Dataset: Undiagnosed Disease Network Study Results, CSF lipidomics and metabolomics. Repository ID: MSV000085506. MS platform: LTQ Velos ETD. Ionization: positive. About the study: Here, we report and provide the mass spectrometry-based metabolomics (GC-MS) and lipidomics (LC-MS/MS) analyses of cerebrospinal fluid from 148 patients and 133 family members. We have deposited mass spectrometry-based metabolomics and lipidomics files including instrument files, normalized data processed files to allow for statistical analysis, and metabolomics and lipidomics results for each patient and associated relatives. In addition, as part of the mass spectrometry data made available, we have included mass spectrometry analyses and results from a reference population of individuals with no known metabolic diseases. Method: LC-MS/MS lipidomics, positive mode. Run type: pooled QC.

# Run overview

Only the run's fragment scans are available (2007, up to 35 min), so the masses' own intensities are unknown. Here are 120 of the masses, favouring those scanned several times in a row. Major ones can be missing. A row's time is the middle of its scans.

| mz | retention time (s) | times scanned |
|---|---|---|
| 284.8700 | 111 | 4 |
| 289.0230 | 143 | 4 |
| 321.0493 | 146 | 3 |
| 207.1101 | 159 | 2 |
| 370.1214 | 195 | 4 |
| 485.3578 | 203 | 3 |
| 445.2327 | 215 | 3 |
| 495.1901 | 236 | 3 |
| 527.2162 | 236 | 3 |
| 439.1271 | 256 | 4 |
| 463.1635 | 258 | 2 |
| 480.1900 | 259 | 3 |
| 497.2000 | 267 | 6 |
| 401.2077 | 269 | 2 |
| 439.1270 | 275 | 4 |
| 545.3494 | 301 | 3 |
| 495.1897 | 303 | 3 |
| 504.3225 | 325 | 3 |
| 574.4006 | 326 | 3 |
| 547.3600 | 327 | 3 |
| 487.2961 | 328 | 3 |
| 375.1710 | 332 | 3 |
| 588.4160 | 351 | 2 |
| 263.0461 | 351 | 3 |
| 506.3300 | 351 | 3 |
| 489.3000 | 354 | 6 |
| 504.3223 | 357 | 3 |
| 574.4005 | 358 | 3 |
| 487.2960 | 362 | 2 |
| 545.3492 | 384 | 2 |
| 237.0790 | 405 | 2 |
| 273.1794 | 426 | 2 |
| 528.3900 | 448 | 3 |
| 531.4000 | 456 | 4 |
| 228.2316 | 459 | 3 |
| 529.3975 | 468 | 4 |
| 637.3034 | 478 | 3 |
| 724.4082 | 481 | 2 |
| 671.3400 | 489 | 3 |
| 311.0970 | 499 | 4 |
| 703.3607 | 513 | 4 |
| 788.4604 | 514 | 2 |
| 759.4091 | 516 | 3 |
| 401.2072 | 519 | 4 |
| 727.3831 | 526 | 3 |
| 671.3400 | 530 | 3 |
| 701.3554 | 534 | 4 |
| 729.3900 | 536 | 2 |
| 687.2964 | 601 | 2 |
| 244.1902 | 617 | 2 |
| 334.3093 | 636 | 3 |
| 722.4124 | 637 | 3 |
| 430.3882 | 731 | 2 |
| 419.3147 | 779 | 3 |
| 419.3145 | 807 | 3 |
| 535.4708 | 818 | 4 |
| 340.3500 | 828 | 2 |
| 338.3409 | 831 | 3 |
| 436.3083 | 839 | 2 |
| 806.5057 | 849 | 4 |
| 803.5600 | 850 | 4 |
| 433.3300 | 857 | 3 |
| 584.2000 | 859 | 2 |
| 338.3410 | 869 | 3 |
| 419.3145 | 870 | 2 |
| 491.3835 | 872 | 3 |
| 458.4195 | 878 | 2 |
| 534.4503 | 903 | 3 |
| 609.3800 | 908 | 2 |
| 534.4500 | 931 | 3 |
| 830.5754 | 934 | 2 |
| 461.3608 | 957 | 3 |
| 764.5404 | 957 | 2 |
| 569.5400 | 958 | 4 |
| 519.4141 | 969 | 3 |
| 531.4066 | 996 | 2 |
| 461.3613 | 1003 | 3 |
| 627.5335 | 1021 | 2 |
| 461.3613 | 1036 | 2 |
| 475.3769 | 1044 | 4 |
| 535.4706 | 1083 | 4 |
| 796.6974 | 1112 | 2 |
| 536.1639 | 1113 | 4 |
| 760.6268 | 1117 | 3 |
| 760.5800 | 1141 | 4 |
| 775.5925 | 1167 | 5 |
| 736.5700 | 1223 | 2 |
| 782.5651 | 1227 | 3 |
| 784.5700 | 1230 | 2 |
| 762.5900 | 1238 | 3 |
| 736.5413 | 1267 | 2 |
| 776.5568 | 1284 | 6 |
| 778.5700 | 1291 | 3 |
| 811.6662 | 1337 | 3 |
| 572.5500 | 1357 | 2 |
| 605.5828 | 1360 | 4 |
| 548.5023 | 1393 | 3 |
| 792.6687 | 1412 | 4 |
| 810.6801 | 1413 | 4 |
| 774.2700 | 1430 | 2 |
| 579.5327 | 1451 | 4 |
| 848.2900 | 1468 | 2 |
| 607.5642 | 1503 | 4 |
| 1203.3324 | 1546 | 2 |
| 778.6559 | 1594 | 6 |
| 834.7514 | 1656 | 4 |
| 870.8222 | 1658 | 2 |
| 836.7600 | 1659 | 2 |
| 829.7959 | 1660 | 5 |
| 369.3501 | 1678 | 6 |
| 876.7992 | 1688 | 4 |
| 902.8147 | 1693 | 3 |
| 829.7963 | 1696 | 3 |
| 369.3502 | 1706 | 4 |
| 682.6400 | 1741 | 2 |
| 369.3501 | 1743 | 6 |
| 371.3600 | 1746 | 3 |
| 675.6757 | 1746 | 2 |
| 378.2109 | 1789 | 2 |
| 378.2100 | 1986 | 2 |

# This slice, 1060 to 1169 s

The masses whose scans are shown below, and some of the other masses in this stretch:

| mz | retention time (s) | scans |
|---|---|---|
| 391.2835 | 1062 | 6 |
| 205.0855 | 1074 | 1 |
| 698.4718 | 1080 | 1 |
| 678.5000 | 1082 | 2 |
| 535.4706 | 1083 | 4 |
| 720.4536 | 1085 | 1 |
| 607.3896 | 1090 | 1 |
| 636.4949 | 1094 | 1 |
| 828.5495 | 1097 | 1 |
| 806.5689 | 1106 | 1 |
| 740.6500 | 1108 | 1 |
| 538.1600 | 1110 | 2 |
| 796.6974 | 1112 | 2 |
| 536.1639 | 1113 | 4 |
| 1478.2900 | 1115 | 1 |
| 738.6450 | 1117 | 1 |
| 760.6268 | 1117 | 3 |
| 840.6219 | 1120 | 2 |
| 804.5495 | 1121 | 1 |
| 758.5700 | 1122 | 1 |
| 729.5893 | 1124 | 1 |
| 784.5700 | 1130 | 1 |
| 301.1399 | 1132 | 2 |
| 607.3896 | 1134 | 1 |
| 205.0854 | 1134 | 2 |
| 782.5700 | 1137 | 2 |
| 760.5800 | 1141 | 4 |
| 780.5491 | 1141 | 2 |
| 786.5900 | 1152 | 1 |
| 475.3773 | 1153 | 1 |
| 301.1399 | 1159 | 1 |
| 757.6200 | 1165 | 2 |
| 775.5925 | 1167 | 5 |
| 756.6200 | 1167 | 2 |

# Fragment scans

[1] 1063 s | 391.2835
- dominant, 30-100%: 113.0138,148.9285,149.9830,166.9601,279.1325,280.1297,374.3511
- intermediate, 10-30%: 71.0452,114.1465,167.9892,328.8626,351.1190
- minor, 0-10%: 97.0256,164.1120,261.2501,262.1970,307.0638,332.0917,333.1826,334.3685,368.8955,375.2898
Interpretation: Ion formula probably C24H39O4+. Much of the strong signal is not assigned to this ion.

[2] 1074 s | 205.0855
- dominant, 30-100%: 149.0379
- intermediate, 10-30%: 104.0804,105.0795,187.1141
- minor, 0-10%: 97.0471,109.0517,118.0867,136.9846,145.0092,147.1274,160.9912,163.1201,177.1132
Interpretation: Ion formula probably C12H13O3+.

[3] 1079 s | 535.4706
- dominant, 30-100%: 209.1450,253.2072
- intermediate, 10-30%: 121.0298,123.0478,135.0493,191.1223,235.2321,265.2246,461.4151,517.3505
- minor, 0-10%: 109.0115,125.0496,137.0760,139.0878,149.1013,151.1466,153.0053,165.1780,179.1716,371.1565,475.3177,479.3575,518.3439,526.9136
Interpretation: Ion formula C34H63O4+; adduct and structure open. A better scan would help confirm this. Much of the strong signal is not assigned to this ion.

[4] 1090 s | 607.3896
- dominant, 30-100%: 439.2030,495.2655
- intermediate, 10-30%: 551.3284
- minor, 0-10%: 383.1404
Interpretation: C38H56O4P+; most likely C38H55O4P as [M+H]+. No structure assigned. Estimated probability 0.88. Likely class: Organic phosphoric acids and derivatives.
Peak assignments: 383.1404 = C22H24O4P+; 439.2030 = C26H32O4P+; 495.2655 = C30H40O4P+; 551.3284 = C34H48O4P+ (C4H8 lost)
Possible structures for C38H55O4P [M+H]+ (probability): CC(C)(C)c1ccc(OP(=O)(Oc2ccc(C(C)(C)C)cc2C(C)(C)C)Oc2ccc(C(C)(C)C)cc2C(C)(C)C)cc1 (in silico), p=16%; (2-tert-butylphenyl) bis(2,4-ditert-butylphenyl) phosphate, CC(C)(C)c1ccc(OP(=O)(Oc2ccccc2C(C)(C)C)Oc2ccc(C(C)(C)C)cc2C(C)(C)C)c(C(C)(C)C)c1, p=4%; other, p=80%

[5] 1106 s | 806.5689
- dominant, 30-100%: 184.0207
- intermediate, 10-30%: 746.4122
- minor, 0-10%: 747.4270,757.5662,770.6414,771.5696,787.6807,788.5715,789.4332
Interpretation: Ion formula probably C46H81NO8P+. A better scan would help confirm this.

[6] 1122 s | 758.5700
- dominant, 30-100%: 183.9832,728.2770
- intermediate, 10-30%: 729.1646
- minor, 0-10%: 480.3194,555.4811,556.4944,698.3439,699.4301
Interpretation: Ion formula probably C42H81NO8P+. Another ion of the same compound would help confirm this. Much of the strong signal is not assigned to this ion.

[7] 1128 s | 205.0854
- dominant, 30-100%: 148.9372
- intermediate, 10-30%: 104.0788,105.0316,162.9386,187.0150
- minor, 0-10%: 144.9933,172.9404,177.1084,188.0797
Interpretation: Ion formula probably C12H13O3+. A better scan would help confirm this. Much of the strong signal is not assigned to this ion.

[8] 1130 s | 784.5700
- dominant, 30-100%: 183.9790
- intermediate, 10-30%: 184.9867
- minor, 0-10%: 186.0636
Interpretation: Tentatively the lipid PC 34:1 (C42H82NO8P, [M+Na]+). The selected precursor is its M+2 isotope peak. Estimated probability 0.60.

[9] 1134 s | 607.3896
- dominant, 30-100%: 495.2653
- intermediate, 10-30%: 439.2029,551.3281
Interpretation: C38H56O4P+; most likely C38H55O4P as [M+H]+. No structure assigned. Estimated probability 0.88. Likely class: Organic phosphoric acids and derivatives.
Peak assignments: 439.2029 = C26H32O4P+; 495.2653 = C30H40O4P+; 551.3281 = C34H48O4P+ (C4H8 lost)
Possible structures for C38H55O4P [M+H]+ (probability): CC(C)(C)c1ccc(OP(=O)(Oc2ccc(C(C)(C)C)cc2C(C)(C)C)Oc2ccc(C(C)(C)C)cc2C(C)(C)C)cc1 (in silico), p=16%; (2-tert-butylphenyl) bis(2,4-ditert-butylphenyl) phosphate, CC(C)(C)c1ccc(OP(=O)(Oc2ccccc2C(C)(C)C)Oc2ccc(C(C)(C)C)cc2C(C)(C)C)c(C(C)(C)C)c1, p=4%; other, p=80%

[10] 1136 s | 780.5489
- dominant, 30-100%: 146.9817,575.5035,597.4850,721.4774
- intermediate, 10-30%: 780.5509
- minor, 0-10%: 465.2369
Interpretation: C42H80NNaO8P+; most likely C42H80NO8P as [M+Na]+. No structure assigned. Estimated probability 0.83. Likely class: Glycerophospholipids.
Peak assignments: 146.9817 = C2H5NaO4P+; 465.2369 = C23H39NaO6P+; 575.5035 = C37H67O4+; 721.4774 = C39H71NaO8P+ (C3H9N lost); 780.5509 = precursor

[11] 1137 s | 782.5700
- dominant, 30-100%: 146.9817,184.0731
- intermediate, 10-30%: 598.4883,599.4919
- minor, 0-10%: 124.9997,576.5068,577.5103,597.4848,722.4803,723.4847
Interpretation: Tentatively the lipid PC 36:4 (C44H80NO8P, [M+H]+). A better scan would help confirm this. Estimated probability 0.69.
Peak assignments: 184.0731 = C5H15NO4P+; 599.4919 = C38H65NO4+•

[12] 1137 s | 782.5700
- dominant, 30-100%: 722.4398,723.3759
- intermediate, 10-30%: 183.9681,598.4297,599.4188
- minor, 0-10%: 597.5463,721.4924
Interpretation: Ion formula probably C44H81NO8P+. Much of the strong signal is not assigned to this ion.

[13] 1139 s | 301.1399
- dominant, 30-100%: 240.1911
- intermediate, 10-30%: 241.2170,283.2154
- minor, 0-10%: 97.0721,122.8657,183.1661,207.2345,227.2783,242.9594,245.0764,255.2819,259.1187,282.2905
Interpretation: Ion formula C16H22NaO4+; adduct and structure open. Another ion of the same compound would help confirm this.

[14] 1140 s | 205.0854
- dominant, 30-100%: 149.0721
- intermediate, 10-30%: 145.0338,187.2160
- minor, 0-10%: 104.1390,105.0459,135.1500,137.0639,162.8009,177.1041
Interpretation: Ion formula probably C12H13O3+. A better scan would help confirm this. Much of the strong signal is not assigned to this ion.

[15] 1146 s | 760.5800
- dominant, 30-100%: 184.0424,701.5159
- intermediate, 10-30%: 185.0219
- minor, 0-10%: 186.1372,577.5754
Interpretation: Ion formula probably C42H83NO8P+. A better scan would help confirm this.

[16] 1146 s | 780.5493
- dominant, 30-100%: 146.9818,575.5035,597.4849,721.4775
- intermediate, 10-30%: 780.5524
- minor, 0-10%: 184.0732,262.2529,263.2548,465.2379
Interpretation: C42H80NNaO8P+; most likely C42H80NO8P as [M+Na]+. No structure assigned. Estimated probability 0.83. Likely class: Glycerophospholipids.
Peak assignments: 146.9818 = C2H5NaO4P+; 262.2529 = C18H32N+; 465.2379 = C23H39NaO6P+; 575.5035 = C37H67O4+; 721.4775 = C39H71NaO8P+ (C3H9N lost); 780.5524 = precursor

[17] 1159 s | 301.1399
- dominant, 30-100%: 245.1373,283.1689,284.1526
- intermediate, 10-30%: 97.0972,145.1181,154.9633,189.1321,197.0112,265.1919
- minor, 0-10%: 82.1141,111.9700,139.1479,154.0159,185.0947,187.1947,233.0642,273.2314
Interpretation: Ion formula C16H22NaO4+; adduct and structure open. Another ion of the same compound would help confirm this.

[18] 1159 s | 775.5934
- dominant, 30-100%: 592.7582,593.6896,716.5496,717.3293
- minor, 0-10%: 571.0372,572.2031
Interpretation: Ion formula probably C42H84N2O8P+. Much of the strong signal is not assigned to this ion.

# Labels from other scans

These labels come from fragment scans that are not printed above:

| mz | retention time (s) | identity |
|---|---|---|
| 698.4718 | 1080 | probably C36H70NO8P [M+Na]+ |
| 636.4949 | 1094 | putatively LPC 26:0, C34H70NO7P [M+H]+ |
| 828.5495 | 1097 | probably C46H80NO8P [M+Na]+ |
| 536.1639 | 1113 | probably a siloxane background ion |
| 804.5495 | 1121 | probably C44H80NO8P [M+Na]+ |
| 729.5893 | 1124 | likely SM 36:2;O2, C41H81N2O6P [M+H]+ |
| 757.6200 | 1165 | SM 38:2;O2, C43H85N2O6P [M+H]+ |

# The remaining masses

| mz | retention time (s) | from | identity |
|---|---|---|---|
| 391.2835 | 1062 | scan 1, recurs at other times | tentatively C24H39O4+ (the spectrum may be mixed) (perhaps background, or a peak's tail) |
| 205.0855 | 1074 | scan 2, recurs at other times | tentatively C12H13O3+ (perhaps background, or a peak's tail) |
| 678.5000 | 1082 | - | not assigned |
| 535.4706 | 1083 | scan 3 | probably C34H63O4+ (the spectrum may be mixed) |
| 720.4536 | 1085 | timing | probably [M+2Na-H]+ of the molecule that gives 698.4718 (C36H70NO8P) |
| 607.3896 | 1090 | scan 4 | probably C38H55O4P [M+H]+ |
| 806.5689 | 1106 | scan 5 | tentatively C46H81NO8P+ |
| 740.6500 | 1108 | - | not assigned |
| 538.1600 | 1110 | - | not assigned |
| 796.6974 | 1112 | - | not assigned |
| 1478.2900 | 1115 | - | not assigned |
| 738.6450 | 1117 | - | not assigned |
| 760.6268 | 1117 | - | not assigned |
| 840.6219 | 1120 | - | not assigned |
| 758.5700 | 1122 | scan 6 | tentatively C42H81NO8P+ (the spectrum may be mixed) |
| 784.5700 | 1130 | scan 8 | perhaps an isotope peak of C42H82NNaO8P+ |
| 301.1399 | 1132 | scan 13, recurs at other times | probably C16H22NaO4+ (perhaps background, or a peak's tail) |
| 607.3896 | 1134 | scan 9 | probably C38H55O4P [M+H]+ |
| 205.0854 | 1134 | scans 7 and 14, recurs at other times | tentatively C12H13O3+ (the spectrum may be mixed) (perhaps background, or a peak's tail) |
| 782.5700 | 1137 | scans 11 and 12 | tentatively PC 36:4, C44H80NO8P [M+H]+ |
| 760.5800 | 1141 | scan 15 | tentatively C42H83NO8P+ |
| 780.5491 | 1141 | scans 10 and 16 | probably C42H80NO8P [M+Na]+ |
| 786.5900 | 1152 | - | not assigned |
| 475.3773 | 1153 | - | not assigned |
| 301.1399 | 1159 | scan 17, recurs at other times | probably C16H22NaO4+ (perhaps background, or a peak's tail) |
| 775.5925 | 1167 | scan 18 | tentatively C42H84N2O8P+ (the spectrum may be mixed) |
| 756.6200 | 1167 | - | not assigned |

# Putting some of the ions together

- At 1080 s, 2 masses probably come from one molecule, C36H70NO8P: 698.4718 [M+Na]+ and 720.4536 [M+2Na-H]+.